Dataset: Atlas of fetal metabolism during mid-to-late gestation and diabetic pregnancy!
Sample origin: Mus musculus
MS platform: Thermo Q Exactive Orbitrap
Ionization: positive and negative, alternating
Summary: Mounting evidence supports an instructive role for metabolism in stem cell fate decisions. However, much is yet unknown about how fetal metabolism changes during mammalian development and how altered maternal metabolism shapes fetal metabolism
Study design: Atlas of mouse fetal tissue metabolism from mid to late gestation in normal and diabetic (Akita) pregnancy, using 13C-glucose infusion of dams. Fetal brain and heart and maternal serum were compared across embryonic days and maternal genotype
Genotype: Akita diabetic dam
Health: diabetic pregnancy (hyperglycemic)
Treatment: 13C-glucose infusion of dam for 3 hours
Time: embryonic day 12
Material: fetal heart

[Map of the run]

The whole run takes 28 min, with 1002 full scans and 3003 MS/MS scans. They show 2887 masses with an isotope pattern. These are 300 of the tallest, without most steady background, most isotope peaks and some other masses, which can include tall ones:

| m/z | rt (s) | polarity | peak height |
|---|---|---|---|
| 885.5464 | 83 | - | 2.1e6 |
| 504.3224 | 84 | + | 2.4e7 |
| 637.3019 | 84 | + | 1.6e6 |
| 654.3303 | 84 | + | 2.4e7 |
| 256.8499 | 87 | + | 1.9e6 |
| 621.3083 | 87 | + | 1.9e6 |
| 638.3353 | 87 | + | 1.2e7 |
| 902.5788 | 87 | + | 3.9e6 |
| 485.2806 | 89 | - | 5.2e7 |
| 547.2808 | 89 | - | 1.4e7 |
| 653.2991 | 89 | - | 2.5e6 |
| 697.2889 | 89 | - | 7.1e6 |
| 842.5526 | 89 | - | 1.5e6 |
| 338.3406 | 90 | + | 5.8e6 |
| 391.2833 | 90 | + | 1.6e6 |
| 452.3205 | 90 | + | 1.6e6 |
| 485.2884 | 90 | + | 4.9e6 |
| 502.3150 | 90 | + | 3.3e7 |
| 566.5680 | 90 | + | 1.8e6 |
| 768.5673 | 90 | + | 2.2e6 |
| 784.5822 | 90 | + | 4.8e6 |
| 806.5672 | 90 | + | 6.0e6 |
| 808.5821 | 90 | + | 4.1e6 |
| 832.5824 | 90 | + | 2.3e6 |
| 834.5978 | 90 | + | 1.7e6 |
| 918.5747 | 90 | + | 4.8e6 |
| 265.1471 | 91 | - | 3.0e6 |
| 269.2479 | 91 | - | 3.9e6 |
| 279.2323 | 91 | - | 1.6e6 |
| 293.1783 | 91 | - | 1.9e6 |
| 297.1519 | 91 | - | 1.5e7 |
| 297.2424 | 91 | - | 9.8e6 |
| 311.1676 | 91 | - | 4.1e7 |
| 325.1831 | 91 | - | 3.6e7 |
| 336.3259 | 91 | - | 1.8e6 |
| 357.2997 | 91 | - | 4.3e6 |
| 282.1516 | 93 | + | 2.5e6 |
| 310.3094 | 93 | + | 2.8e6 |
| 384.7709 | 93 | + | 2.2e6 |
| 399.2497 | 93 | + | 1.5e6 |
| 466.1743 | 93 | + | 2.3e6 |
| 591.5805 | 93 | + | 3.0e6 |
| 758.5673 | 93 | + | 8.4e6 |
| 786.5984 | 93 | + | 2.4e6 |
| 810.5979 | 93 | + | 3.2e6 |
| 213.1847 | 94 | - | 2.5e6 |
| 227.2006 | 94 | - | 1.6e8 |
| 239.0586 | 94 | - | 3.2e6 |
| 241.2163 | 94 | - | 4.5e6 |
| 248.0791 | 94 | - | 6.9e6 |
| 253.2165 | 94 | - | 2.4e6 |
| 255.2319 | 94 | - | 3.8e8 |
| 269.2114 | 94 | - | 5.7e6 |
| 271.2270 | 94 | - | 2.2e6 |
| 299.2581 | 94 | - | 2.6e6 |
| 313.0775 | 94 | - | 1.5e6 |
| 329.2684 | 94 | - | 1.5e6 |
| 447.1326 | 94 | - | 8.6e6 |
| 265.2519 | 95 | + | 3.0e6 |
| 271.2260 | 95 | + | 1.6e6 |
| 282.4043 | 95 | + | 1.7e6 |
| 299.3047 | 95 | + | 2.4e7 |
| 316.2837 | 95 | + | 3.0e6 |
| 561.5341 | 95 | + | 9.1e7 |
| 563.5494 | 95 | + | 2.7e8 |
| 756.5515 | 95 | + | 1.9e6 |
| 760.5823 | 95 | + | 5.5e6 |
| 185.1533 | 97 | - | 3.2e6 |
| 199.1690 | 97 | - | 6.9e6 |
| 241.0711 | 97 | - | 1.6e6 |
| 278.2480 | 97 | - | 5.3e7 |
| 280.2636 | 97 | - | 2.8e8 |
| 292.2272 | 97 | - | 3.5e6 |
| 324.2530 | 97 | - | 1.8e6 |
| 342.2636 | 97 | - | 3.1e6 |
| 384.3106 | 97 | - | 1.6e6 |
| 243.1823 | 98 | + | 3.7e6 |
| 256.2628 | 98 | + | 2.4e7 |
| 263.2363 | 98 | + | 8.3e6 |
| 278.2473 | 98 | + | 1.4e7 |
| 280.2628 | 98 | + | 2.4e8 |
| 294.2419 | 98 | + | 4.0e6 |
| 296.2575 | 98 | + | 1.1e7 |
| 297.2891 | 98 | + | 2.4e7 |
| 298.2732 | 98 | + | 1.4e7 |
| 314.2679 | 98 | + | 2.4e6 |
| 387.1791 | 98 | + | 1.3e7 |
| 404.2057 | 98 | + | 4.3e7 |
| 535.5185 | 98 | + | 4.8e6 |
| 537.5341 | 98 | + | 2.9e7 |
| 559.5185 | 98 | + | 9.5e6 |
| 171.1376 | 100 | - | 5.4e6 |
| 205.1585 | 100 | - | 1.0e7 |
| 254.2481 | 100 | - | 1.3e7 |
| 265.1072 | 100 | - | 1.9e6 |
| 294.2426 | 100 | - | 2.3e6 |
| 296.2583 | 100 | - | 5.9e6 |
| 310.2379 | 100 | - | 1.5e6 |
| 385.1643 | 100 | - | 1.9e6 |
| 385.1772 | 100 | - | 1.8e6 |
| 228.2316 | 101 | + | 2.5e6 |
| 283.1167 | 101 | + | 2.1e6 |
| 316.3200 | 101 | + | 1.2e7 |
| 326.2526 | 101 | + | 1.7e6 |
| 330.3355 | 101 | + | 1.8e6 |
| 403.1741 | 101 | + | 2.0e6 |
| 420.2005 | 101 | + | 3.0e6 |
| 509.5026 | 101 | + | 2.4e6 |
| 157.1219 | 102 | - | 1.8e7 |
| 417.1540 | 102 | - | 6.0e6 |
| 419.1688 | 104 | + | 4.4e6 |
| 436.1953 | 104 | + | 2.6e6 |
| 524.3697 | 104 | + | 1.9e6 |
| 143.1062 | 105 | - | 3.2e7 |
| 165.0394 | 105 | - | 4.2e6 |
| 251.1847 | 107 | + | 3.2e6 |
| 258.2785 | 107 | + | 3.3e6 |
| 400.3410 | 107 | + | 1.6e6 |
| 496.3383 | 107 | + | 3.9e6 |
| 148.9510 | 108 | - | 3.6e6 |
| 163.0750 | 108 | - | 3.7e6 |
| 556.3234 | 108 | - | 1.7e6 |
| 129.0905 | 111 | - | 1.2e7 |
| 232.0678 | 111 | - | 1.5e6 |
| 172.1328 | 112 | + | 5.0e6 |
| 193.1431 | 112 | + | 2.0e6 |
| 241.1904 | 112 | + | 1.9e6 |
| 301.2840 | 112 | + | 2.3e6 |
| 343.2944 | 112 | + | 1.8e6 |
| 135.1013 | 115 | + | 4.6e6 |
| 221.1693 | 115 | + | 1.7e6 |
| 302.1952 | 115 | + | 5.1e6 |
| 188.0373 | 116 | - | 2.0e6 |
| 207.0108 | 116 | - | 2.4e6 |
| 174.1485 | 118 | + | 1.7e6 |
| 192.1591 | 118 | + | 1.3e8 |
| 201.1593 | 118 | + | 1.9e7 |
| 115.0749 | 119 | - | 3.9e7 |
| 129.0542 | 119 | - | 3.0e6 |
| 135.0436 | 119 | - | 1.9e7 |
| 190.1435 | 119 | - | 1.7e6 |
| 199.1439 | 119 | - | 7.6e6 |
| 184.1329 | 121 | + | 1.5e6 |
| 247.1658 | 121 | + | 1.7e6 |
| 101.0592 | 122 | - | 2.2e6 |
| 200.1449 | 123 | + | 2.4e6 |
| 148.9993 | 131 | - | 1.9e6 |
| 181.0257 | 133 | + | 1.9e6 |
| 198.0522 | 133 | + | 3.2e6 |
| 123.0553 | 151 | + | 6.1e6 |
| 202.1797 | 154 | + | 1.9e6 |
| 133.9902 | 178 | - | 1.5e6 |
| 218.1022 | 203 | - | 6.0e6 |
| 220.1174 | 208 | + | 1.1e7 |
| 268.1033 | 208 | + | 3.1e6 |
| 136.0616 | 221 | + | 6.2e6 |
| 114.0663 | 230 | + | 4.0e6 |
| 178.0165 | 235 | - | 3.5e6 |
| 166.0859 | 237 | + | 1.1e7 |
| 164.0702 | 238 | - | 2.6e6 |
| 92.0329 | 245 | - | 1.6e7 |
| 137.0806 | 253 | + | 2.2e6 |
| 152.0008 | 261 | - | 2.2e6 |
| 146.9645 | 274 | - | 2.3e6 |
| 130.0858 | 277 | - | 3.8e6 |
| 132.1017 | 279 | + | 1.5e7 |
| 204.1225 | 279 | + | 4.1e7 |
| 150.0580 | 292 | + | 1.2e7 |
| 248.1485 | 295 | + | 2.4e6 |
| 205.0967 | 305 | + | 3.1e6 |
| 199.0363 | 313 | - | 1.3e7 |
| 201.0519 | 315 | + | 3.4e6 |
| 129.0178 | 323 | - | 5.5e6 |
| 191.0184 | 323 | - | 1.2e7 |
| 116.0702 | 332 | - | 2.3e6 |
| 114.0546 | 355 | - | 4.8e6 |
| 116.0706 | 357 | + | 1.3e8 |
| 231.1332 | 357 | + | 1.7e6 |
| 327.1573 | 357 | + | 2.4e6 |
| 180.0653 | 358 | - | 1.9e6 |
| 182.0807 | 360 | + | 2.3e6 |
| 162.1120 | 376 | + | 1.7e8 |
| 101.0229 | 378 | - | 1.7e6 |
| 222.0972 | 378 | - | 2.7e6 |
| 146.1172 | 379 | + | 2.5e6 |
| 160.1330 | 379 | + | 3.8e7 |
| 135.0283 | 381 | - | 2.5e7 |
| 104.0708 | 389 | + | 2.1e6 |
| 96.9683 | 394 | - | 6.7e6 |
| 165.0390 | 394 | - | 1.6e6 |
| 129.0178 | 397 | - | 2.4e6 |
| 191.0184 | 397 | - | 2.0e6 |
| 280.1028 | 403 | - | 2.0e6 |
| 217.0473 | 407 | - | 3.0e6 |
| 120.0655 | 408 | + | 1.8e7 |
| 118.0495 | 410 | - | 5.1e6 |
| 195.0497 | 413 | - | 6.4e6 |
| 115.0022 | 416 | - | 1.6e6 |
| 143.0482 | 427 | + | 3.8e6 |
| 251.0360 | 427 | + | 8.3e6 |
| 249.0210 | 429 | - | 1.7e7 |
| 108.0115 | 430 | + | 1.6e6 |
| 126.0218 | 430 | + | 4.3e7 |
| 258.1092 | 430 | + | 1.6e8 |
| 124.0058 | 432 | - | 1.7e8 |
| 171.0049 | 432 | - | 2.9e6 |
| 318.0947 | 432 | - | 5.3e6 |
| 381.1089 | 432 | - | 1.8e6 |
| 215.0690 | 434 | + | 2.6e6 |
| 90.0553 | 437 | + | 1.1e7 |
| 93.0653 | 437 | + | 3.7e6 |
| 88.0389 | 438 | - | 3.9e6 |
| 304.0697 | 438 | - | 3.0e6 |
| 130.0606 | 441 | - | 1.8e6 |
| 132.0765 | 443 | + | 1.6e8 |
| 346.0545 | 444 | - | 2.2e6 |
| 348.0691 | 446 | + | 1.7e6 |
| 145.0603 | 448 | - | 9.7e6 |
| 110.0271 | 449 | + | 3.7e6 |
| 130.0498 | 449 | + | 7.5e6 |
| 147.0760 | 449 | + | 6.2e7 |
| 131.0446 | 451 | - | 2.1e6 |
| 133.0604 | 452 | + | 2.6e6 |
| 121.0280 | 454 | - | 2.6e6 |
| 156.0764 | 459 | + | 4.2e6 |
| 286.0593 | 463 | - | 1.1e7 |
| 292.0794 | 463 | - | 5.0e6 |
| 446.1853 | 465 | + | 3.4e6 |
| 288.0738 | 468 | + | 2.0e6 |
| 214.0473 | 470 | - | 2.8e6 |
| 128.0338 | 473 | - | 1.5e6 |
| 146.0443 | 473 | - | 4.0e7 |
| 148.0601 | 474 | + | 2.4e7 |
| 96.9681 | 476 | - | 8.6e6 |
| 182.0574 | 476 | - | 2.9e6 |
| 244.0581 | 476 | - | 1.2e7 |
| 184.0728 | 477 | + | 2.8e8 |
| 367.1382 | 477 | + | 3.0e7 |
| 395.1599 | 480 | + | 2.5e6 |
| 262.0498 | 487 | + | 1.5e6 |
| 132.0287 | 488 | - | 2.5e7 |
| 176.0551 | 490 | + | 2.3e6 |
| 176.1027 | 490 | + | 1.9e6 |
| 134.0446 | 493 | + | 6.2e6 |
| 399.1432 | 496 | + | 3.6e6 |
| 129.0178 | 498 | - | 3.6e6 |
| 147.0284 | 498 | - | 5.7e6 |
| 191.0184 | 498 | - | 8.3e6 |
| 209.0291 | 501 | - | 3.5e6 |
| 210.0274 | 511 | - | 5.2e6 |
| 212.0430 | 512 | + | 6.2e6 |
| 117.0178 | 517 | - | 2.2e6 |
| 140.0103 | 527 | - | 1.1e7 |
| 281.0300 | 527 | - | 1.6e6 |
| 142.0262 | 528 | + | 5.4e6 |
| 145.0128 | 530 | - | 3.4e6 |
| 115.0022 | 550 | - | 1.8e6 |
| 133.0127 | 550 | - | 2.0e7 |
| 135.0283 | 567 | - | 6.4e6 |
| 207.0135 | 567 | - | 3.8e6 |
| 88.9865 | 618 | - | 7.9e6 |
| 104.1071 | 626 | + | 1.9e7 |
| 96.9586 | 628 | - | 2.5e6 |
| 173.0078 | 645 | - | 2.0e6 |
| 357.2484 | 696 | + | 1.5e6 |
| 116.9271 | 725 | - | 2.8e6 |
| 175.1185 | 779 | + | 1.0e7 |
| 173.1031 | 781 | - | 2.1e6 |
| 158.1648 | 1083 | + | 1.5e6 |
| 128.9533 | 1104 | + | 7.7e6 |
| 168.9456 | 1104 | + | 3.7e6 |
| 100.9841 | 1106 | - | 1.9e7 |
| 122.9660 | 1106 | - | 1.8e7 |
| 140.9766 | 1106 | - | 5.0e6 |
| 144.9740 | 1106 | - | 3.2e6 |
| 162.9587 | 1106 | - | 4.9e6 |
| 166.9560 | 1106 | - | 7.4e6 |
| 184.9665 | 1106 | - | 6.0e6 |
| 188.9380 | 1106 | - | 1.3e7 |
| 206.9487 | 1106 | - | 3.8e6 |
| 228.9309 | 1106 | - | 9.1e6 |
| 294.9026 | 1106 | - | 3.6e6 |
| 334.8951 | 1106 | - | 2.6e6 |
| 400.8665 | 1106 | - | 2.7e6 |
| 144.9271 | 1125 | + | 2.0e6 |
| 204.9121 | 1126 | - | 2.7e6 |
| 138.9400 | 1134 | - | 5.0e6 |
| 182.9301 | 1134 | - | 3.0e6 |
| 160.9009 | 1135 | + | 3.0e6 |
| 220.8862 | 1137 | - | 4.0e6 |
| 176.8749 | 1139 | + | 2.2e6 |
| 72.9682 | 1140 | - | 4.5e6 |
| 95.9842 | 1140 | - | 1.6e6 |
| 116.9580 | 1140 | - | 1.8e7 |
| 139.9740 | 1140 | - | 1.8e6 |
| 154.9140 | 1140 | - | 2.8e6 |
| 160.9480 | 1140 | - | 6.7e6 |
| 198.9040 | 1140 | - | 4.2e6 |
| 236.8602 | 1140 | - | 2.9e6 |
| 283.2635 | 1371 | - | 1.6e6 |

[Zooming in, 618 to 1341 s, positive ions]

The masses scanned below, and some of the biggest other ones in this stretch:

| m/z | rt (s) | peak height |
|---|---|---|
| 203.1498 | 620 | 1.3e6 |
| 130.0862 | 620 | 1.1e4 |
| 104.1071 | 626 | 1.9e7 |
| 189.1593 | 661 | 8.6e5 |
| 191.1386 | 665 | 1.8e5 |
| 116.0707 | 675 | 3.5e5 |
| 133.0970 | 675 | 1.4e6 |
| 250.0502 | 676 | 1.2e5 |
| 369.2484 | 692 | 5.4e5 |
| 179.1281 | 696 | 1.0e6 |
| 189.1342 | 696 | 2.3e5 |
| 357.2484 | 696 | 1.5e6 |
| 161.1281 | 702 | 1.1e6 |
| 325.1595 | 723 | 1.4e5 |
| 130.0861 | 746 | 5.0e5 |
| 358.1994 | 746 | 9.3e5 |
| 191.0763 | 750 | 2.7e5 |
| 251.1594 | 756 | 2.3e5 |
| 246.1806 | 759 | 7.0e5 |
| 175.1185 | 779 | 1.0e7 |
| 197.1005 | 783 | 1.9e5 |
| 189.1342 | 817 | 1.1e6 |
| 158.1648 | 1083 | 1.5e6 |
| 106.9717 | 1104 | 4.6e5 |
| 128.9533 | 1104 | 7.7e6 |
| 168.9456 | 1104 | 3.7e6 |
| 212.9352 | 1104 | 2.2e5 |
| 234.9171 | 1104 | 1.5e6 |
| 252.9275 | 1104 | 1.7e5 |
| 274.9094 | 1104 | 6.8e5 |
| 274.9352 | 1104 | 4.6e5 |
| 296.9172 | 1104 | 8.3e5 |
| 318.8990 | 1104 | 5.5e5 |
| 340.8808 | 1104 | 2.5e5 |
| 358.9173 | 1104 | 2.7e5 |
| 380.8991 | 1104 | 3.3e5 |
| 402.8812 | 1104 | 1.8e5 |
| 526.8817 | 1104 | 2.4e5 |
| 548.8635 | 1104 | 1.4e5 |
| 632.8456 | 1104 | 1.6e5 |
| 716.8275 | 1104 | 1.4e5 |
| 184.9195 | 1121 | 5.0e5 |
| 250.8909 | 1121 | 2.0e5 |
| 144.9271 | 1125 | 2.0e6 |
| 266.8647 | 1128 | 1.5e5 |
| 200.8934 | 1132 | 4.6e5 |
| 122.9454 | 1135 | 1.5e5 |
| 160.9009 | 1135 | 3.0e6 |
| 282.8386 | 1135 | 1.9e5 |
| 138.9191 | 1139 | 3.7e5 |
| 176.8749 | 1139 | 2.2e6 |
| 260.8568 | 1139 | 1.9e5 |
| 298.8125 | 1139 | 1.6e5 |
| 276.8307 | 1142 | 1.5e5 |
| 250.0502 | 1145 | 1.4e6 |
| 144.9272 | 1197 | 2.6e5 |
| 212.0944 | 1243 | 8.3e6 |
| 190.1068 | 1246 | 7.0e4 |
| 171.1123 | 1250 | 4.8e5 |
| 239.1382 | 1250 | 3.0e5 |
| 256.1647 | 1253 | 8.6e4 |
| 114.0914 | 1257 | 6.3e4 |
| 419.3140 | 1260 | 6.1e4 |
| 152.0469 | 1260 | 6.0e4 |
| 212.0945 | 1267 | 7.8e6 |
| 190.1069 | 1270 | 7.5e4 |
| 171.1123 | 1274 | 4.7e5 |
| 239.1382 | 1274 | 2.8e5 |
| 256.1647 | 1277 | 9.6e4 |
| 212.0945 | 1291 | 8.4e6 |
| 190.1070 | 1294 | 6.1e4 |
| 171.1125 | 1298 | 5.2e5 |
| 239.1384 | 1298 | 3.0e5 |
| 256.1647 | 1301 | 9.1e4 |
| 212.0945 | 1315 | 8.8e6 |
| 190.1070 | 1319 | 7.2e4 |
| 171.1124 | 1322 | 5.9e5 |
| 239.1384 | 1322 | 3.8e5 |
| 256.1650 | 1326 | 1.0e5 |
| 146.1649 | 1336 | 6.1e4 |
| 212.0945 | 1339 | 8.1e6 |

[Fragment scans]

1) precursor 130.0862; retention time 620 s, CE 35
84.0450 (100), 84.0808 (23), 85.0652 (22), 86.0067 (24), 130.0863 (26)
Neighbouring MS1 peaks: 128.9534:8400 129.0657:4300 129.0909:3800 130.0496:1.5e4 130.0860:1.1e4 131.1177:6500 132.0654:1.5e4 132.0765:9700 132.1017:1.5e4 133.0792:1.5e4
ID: Likely formula C6H11NO2 ([M+H]+, ion C6H12NO2+). (p = 0.70) The spectrum may be mixed.
Fragment ions: 84.0450 C4H6NO+; 84.0808 C5H10N+; 85.0652 C5H9O+; 130.0863 C6H12NO2+ (precursor)

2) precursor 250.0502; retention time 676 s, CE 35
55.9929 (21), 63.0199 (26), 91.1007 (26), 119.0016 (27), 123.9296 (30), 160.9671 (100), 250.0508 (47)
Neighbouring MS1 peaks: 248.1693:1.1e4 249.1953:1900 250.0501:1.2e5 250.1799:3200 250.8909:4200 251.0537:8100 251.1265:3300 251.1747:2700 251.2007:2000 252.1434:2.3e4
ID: The ion is C7H17KNO4S+. Another ion of the same compound would help confirm this.

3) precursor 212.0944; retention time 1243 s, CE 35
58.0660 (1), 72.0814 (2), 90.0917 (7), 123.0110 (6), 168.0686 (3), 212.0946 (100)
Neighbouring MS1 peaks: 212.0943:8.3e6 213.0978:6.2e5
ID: The ion is C7H18NO4S+. (p = 1.00). Likely class: Organic sulfonic acids and derivatives.
Fragment ions: 58.0660 C3H8N+; 72.0814 C4H10N+; 90.0917 C4H12NO+; 123.0110 C3H7O3S+; 168.0686 C5H14NO3S+; 212.0946 C7H18NO4S+ (precursor)

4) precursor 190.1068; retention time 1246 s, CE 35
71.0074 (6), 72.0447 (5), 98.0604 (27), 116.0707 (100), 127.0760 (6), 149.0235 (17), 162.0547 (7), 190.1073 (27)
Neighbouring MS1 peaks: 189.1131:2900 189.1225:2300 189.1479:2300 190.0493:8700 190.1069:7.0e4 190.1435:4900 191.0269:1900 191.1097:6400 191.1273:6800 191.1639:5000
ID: The ion is C8H16NO4+. (p = 1.00). Likely class: Carboxylic acids and derivatives.
Fragment ions: 72.0447 C3H6NO+; 98.0604 C5H8NO+; 116.0707 C5H10NO2+; 127.0760 C7H11O2+; 190.1073 C8H16NO4+ (precursor)

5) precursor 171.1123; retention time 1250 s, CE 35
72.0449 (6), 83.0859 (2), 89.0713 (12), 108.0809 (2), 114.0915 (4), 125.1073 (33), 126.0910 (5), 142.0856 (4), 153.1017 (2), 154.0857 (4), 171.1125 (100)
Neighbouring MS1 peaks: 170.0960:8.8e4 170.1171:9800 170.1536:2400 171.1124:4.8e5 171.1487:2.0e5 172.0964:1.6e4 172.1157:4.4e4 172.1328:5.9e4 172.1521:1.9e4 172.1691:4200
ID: The ion is C8H15N2O2+. (p = 0.99).
Structure candidates for C8H14N2O2 [M+H]+, most likely first: 1,5-diazecane-2,6-dione, O=C1CCCCNC(=O)CCN1, p=0.10; none of these, p=0.90
Fragment ions: 72.0449 C3H6NO+; 83.0859 C6H11+; 89.0713 C3H9N2O+; 108.0809 C7H10N+; 114.0915 C6H12NO+; 125.1073 C7H13N2+; 126.0910 C7H12NO+; 142.0856 C7H12NO2+; 153.1017 C8H13N2O+; 154.0857 C8H12NO2+; 171.1125 C8H15N2O2+ (precursor)

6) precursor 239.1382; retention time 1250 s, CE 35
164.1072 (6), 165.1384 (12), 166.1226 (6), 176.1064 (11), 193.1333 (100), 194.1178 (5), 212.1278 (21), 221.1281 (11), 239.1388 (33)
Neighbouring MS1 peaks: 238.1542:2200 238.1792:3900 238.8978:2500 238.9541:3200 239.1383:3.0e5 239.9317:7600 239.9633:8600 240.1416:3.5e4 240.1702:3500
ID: The ion is C12H19N2O3+. (p = 0.98). Likely class: Carboxylic acids and derivatives.
Fragment ions: 164.1072 C10H14NO+; 165.1384 C10H17N2+; 166.1226 C10H16NO+; 176.1064 C11H14NO+; 193.1333 C11H17N2O+; 194.1178 C11H16NO2+; 212.1278 C11H18NO3+; 221.1281 C12H17N2O2+; 239.1388 C12H19N2O3+ (precursor)

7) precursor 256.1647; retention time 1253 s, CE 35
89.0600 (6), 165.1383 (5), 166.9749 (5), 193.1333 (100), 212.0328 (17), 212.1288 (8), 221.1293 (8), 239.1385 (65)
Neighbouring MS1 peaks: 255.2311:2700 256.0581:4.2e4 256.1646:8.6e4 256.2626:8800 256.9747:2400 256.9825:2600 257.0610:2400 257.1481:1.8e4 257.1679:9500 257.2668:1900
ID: Likely formula C12H18N2O3 ([M+NH4]+, ion C12H22N3O3+). (p = 0.94).
Fragment ions: 165.1383 C10H17N2+; 193.1333 C11H17N2O+; 212.1288 C11H18NO3+; 221.1293 C12H17N2O2+; 239.1385 C12H19N2O3+

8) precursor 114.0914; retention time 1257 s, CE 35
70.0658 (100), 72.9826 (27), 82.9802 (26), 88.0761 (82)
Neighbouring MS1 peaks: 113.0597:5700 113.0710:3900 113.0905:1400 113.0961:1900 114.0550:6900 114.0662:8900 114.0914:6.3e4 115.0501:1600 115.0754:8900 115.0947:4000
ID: The ion is C6H12NO+. (p = 0.94).
Structure candidates for C6H13NO2 [M+H-H2O]+, most likely first: 4-(2-Hydroxyethyl)morpholine, OCCN1CCOCC1, p=0.19; 1-morpholin-4-ylethanol, CC(O)N1CCOCC1, p=0.03; none of these, p=0.78
Fragment ions: 70.0658 C4H8N+; 88.0761 C4H10NO+

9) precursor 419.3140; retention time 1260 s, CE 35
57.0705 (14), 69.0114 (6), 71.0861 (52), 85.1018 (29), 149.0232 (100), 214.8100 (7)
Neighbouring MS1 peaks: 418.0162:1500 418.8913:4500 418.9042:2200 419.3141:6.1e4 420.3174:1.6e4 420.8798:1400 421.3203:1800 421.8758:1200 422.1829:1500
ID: Level 4: C26H43O4+.
Fragment ions: 57.0705 C4H9+; 71.0861 C5H11+; 85.1018 C6H13+; 149.0232 C8H5O3+

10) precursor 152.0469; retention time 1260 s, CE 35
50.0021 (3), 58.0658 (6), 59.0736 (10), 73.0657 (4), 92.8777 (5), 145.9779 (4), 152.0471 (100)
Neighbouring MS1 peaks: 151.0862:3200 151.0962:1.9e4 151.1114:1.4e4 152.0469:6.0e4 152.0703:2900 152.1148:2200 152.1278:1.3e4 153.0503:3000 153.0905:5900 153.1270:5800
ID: The ion is C6H11KNO+. Another ion of the same compound would help confirm this. (p = 0.98).
Fragment ions: 58.0658 C3H8N+; 73.0657 C4H9O+; 152.0471 C6H11KNO+ (precursor)

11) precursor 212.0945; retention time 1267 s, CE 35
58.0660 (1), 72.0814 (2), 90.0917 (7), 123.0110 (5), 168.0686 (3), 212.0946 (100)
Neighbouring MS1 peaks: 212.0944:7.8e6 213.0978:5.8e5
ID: The ion is C7H18NO4S+. (p = 1.00). Likely class: Organic sulfonic acids and derivatives.
Fragment ions: 58.0660 C3H8N+; 72.0814 C4H10N+; 90.0917 C4H12NO+; 123.0110 C3H7O3S+; 168.0686 C5H14NO3S+; 212.0946 C7H18NO4S+ (precursor)

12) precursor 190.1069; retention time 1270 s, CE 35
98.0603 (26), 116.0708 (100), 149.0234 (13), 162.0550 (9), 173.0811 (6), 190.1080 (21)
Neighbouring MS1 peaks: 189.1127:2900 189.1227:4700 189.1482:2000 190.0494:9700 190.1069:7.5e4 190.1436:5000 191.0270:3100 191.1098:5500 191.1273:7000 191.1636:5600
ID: The ion is C8H16NO4+. (p = 1.00).
Fragment ions: 98.0603 C5H8NO+; 116.0708 C5H10NO2+; 173.0811 C8H13O4+; 190.1080 C8H16NO4+ (precursor)

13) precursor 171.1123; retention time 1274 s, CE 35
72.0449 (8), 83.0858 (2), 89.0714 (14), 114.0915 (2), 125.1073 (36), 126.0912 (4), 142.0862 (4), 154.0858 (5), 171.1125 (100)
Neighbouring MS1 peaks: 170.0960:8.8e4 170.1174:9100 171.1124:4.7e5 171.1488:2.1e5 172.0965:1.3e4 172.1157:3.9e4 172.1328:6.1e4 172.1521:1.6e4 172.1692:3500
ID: The ion is C8H15N2O2+. (p = 0.99).
Structure candidates for C8H14N2O2 [M+H]+, most likely first: 1,5-diazecane-2,6-dione, O=C1CCCCNC(=O)CCN1, p=0.10; none of these, p=0.90
Fragment ions: 72.0449 C3H6NO+; 83.0858 C6H11+; 89.0714 C3H9N2O+; 114.0915 C6H12NO+; 125.1073 C7H13N2+; 126.0912 C7H12NO+; 142.0862 C7H12NO2+; 154.0858 C8H12NO2+; 171.1125 C8H15N2O2+ (precursor)

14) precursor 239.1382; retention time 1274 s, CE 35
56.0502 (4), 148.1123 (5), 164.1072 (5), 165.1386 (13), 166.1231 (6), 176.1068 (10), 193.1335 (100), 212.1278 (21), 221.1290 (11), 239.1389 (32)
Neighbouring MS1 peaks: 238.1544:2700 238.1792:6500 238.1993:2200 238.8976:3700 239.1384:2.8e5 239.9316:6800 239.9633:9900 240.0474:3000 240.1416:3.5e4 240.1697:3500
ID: The ion is C12H19N2O3+. (p = 0.98). Likely class: Carboxylic acids and derivatives.
Fragment ions: 56.0502 C3H6N+; 148.1123 C10H14N+; 164.1072 C10H14NO+; 165.1386 C10H17N2+; 166.1231 C10H16NO+; 176.1068 C11H14NO+; 193.1335 C11H17N2O+; 212.1278 C11H18NO3+; 221.1290 C12H17N2O2+; 239.1389 C12H19N2O3+ (precursor)

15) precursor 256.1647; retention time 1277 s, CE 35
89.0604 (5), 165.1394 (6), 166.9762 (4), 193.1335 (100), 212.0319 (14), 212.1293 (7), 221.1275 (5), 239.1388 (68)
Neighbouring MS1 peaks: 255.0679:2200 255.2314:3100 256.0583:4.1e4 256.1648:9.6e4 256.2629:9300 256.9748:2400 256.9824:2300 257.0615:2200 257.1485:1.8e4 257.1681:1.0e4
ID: Likely formula C12H18N2O3 ([M+NH4]+, ion C12H22N3O3+). (p = 0.94).
Fragment ions: 165.1394 C10H17N2+; 193.1335 C11H17N2O+; 212.1293 C11H18NO3+; 239.1388 C12H19N2O3+

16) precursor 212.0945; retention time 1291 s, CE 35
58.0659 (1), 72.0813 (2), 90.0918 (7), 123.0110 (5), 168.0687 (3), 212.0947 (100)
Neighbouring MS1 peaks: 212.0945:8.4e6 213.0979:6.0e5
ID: The ion is C7H18NO4S+. (p = 1.00).
Fragment ions: 58.0659 C3H8N+; 72.0813 C4H10N+; 90.0918 C4H12NO+; 123.0110 C3H7O3S+; 168.0687 C5H14NO3S+; 212.0947 C7H18NO4S+ (precursor)

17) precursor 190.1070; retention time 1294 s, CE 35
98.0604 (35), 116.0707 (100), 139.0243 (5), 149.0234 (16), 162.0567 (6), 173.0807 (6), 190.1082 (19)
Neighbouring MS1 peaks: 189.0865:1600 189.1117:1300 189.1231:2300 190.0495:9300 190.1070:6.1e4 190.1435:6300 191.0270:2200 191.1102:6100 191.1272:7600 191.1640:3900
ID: The ion is C8H16NO4+. (p = 1.00). Likely class: Carboxylic acids and derivatives.
Fragment ions: 98.0604 C5H8NO+; 116.0707 C5H10NO2+; 173.0807 C8H13O4+; 190.1082 C8H16NO4+ (precursor)

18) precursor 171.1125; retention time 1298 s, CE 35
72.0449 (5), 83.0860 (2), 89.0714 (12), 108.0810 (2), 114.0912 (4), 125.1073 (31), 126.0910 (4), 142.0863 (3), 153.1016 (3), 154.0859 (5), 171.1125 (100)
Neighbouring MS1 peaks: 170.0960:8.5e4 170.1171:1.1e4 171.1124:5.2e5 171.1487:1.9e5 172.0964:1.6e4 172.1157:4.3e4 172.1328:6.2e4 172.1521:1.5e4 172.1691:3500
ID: The ion is C8H15N2O2+. (p = 0.99).
Structure candidates for C8H14N2O2 [M+H]+, most likely first: 1,5-diazecane-2,6-dione, O=C1CCCCNC(=O)CCN1, p=0.10; none of these, p=0.90
Fragment ions: 72.0449 C3H6NO+; 83.0860 C6H11+; 89.0714 C3H9N2O+; 108.0810 C7H10N+; 114.0912 C6H12NO+; 125.1073 C7H13N2+; 126.0910 C7H12NO+; 142.0863 C7H12NO2+; 153.1016 C8H13N2O+; 154.0859 C8H12NO2+; 171.1125 C8H15N2O2+ (precursor)

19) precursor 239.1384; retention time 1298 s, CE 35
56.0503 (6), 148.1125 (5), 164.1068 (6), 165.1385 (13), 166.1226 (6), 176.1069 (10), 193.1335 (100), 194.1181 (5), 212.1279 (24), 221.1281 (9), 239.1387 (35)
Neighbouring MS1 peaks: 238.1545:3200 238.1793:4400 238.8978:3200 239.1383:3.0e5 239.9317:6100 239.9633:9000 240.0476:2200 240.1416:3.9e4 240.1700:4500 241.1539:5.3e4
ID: The ion is C12H19N2O3+. (p = 0.98). Likely class: Carboxylic acids and derivatives.
Fragment ions: 56.0503 C3H6N+; 148.1125 C10H14N+; 164.1068 C10H14NO+; 165.1385 C10H17N2+; 166.1226 C10H16NO+; 176.1069 C11H14NO+; 193.1335 C11H17N2O+; 194.1181 C11H16NO2+; 212.1279 C11H18NO3+; 221.1281 C12H17N2O2+; 239.1387 C12H19N2O3+ (precursor)

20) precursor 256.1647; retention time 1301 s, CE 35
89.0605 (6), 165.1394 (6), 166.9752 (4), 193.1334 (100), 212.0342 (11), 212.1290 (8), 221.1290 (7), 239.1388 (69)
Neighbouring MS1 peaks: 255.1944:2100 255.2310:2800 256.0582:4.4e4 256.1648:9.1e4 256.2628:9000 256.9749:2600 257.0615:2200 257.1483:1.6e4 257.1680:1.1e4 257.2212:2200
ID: Likely formula C12H18N2O3 ([M+NH4]+, ion C12H22N3O3+). (p = 0.94).
Fragment ions: 165.1394 C10H17N2+; 193.1334 C11H17N2O+; 212.1290 C11H18NO3+; 221.1290 C12H17N2O2+; 239.1388 C12H19N2O3+

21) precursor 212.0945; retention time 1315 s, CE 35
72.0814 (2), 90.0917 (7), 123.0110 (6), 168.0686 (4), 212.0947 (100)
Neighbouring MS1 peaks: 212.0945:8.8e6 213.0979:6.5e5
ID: The ion is C7H18NO4S+. (p = 1.00). Likely class: Organic sulfonic acids and derivatives.
Fragment ions: 72.0814 C4H10N+; 90.0917 C4H12NO+; 123.0110 C3H7O3S+; 168.0686 C5H14NO3S+; 212.0947 C7H18NO4S+ (precursor)

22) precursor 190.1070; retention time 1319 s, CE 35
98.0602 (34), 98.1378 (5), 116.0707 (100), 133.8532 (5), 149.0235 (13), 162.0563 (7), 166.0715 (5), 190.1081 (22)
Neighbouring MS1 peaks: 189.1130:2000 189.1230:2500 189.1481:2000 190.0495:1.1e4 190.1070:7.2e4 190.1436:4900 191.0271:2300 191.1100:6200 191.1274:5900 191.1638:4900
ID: The ion is C8H16NO4+. (p = 1.00). Likely class: Carboxylic acids and derivatives.
Fragment ions: 98.0602 C5H8NO+; 116.0707 C5H10NO2+; 190.1081 C8H16NO4+ (precursor)

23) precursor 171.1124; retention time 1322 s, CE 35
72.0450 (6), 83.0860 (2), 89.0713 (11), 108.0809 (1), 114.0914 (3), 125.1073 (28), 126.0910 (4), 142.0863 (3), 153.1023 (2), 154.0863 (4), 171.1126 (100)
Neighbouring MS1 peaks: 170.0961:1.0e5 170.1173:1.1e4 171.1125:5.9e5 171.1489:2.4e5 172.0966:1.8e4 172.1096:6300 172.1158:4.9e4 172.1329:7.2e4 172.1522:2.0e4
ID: The ion is C8H15N2O2+. (p = 0.99).
Structure candidates for C8H14N2O2 [M+H]+, most likely first: 1,5-diazecane-2,6-dione, O=C1CCCCNC(=O)CCN1, p=0.10; none of these, p=0.90
Fragment ions: 72.0450 C3H6NO+; 83.0860 C6H11+; 89.0713 C3H9N2O+; 108.0809 C7H10N+; 114.0914 C6H12NO+; 125.1073 C7H13N2+; 126.0910 C7H12NO+; 142.0863 C7H12NO2+; 153.1023 C8H13N2O+; 154.0863 C8H12NO2+; 171.1126 C8H15N2O2+ (precursor)

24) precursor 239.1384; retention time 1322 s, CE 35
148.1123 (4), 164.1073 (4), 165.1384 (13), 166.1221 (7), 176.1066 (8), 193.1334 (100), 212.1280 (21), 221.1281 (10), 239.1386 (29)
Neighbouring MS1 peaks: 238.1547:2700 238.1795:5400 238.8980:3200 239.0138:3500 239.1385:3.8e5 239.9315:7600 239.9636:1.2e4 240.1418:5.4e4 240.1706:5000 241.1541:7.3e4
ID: The ion is C12H19N2O3+. (p = 0.98). Likely class: Carboxylic acids and derivatives.
Fragment ions: 148.1123 C10H14N+; 164.1073 C10H14NO+; 165.1384 C10H17N2+; 166.1221 C10H16NO+; 176.1066 C11H14NO+; 193.1334 C11H17N2O+; 212.1280 C11H18NO3+; 221.1281 C12H17N2O2+; 239.1386 C12H19N2O3+ (precursor)

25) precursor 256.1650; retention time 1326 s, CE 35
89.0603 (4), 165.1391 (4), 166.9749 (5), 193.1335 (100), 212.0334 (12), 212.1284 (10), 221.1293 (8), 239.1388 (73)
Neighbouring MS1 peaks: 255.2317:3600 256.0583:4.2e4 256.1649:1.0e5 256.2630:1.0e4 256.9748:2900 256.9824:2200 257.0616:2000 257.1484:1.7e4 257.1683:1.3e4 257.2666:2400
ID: Likely formula C12H18N2O3 ([M+NH4]+, ion C12H22N3O3+). (p = 0.94).
Fragment ions: 165.1391 C10H17N2+; 193.1335 C11H17N2O+; 212.1284 C11H18NO3+; 221.1293 C12H17N2O2+; 239.1388 C12H19N2O3+

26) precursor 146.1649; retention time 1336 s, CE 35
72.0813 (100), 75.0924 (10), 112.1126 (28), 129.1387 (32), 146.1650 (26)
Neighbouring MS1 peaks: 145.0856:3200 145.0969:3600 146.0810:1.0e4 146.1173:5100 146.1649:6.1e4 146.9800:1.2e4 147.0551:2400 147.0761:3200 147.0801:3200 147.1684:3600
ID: spermidine, NCCCCNCCCN or a close isomer (C7H19N3, [M+H]+). (p = 0.91). Likely class: Organonitrogen compounds.
Structure candidates for C7H19N3 [M+H]+, most likely first: spermidine, NCCCCNCCCN, p=0.45; none of these, p=0.55
Fragment ions: 72.0813 C4H10N+; 75.0924 C3H11N2+; 129.1387 C7H17N2+; 146.1650 C7H20N3+ (precursor)

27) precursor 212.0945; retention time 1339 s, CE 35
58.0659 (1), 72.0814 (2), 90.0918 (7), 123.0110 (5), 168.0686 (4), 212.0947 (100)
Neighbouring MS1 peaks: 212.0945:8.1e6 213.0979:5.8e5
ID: The ion is C7H18NO4S+. (p = 1.00). Likely class: Organic sulfonic acids and derivatives.
Fragment ions: 58.0659 C3H8N+; 72.0814 C4H10N+; 90.0918 C4H12NO+; 123.0110 C3H7O3S+; 168.0686 C5H14NO3S+; 212.0947 C7H18NO4S+ (precursor)

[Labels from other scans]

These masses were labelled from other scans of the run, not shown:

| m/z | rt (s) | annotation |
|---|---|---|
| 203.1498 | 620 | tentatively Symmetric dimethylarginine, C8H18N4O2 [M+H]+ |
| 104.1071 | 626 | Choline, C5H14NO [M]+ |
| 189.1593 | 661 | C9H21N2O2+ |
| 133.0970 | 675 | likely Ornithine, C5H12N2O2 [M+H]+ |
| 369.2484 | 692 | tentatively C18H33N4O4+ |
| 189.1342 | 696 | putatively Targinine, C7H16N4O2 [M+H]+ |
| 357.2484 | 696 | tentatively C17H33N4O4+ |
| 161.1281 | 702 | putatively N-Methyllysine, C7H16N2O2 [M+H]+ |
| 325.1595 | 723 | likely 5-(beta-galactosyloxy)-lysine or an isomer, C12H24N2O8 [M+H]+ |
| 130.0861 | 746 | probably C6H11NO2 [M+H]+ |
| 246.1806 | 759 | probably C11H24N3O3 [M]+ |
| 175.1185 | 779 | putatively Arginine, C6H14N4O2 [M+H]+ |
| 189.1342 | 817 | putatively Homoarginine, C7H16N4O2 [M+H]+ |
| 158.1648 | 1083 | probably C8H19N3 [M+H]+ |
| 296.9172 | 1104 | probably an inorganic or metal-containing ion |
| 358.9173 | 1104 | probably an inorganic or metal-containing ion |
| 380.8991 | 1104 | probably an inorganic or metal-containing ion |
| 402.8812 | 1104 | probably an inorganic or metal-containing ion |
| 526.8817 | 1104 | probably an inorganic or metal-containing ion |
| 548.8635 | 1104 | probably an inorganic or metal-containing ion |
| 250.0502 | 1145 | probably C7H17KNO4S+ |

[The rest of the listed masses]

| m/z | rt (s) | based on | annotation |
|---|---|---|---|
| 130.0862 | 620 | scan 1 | probably C6H11NO2 [M+H]+ (the spectrum may be mixed) |
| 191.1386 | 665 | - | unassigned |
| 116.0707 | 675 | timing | probably [M+H-NH3]+ of the molecule that gives 133.0970 (likely Ornithine) |
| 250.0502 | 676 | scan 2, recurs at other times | probably C7H17KNO4S+ (perhaps background, or a peak's tail) |
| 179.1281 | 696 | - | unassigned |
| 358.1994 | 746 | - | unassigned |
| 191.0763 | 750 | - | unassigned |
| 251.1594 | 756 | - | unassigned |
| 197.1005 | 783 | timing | probably [M+Na]+ of the molecule that gives 175.1185 (putatively Arginine) |
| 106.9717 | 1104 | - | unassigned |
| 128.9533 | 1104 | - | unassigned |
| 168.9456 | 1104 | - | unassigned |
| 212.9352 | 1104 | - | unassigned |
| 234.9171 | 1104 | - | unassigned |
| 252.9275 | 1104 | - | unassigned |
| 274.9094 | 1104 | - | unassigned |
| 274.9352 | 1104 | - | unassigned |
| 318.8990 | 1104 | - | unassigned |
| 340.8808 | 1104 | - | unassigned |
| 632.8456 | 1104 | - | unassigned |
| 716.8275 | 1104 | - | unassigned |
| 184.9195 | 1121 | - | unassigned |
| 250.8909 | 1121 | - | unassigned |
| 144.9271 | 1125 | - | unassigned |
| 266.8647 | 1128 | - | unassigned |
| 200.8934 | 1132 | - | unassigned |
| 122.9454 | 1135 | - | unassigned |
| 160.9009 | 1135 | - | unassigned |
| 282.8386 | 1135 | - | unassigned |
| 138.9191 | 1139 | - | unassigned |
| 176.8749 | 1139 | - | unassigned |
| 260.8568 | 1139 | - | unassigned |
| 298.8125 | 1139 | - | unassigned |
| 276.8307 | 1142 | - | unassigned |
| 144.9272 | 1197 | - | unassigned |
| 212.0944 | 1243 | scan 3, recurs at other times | C7H18NO4S+ (perhaps background, or a peak's tail) |
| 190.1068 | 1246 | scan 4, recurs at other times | C8H16NO4+ (perhaps background, or a peak's tail) |
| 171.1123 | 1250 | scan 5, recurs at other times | C8H15N2O2+ (perhaps background, or a peak's tail) |
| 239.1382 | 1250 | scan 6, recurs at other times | C12H19N2O3+ (perhaps background, or a peak's tail) |
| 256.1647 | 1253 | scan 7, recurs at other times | probably C12H18N2O3 [M+NH4]+ (perhaps background, or a peak's tail) |
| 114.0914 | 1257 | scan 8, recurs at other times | C6H12NO+ (perhaps background, or a peak's tail) |
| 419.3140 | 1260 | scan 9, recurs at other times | C26H43O4+ (perhaps background, or a peak's tail) |
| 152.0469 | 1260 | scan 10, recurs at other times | probably C6H11KNO+ (perhaps background, or a peak's tail) |
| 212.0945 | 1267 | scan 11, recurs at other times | C7H18NO4S+ (perhaps background, or a peak's tail) |
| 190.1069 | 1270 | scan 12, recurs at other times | C8H16NO4+ (perhaps background, or a peak's tail) |
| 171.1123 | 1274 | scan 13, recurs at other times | C8H15N2O2+ (perhaps background, or a peak's tail) |
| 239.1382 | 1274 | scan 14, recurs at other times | C12H19N2O3+ (perhaps background, or a peak's tail) |
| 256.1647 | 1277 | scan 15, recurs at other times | probably C12H18N2O3 [M+NH4]+ (perhaps background, or a peak's tail) |
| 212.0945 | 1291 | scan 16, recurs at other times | C7H18NO4S+ (perhaps background, or a peak's tail) |
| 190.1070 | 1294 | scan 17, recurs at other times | C8H16NO4+ (perhaps background, or a peak's tail) |
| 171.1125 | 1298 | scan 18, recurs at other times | C8H15N2O2+ (perhaps background, or a peak's tail) |
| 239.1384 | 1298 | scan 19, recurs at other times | C12H19N2O3+ (perhaps background, or a peak's tail) |
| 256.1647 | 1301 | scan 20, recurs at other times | probably C12H18N2O3 [M+NH4]+ (perhaps background, or a peak's tail) |
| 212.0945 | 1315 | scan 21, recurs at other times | C7H18NO4S+ (perhaps background, or a peak's tail) |
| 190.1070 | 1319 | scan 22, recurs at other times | C8H16NO4+ (perhaps background, or a peak's tail) |
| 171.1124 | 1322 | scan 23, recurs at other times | C8H15N2O2+ (perhaps background, or a peak's tail) |
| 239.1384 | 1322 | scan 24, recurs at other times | C12H19N2O3+ (perhaps background, or a peak's tail) |
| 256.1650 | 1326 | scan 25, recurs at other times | probably C12H18N2O3 [M+NH4]+ (perhaps background, or a peak's tail) |
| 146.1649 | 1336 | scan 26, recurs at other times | spermidine or an isomer, C7H19N3 [M+H]+ (perhaps background, or a peak's tail) |
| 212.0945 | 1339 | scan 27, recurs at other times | C7H18NO4S+ (perhaps background, or a peak's tail) |

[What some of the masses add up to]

- At 675 s, 2 masses probably come from one molecule, likely Ornithine (C5H12N2O2): 133.0970 [M+H]+ and 116.0707 [M+H-NH3]+.
- At 779 s, 2 masses probably come from one molecule, putatively Arginine (C6H14N4O2): 175.1185 [M+H]+ and 197.1005 [M+Na]+.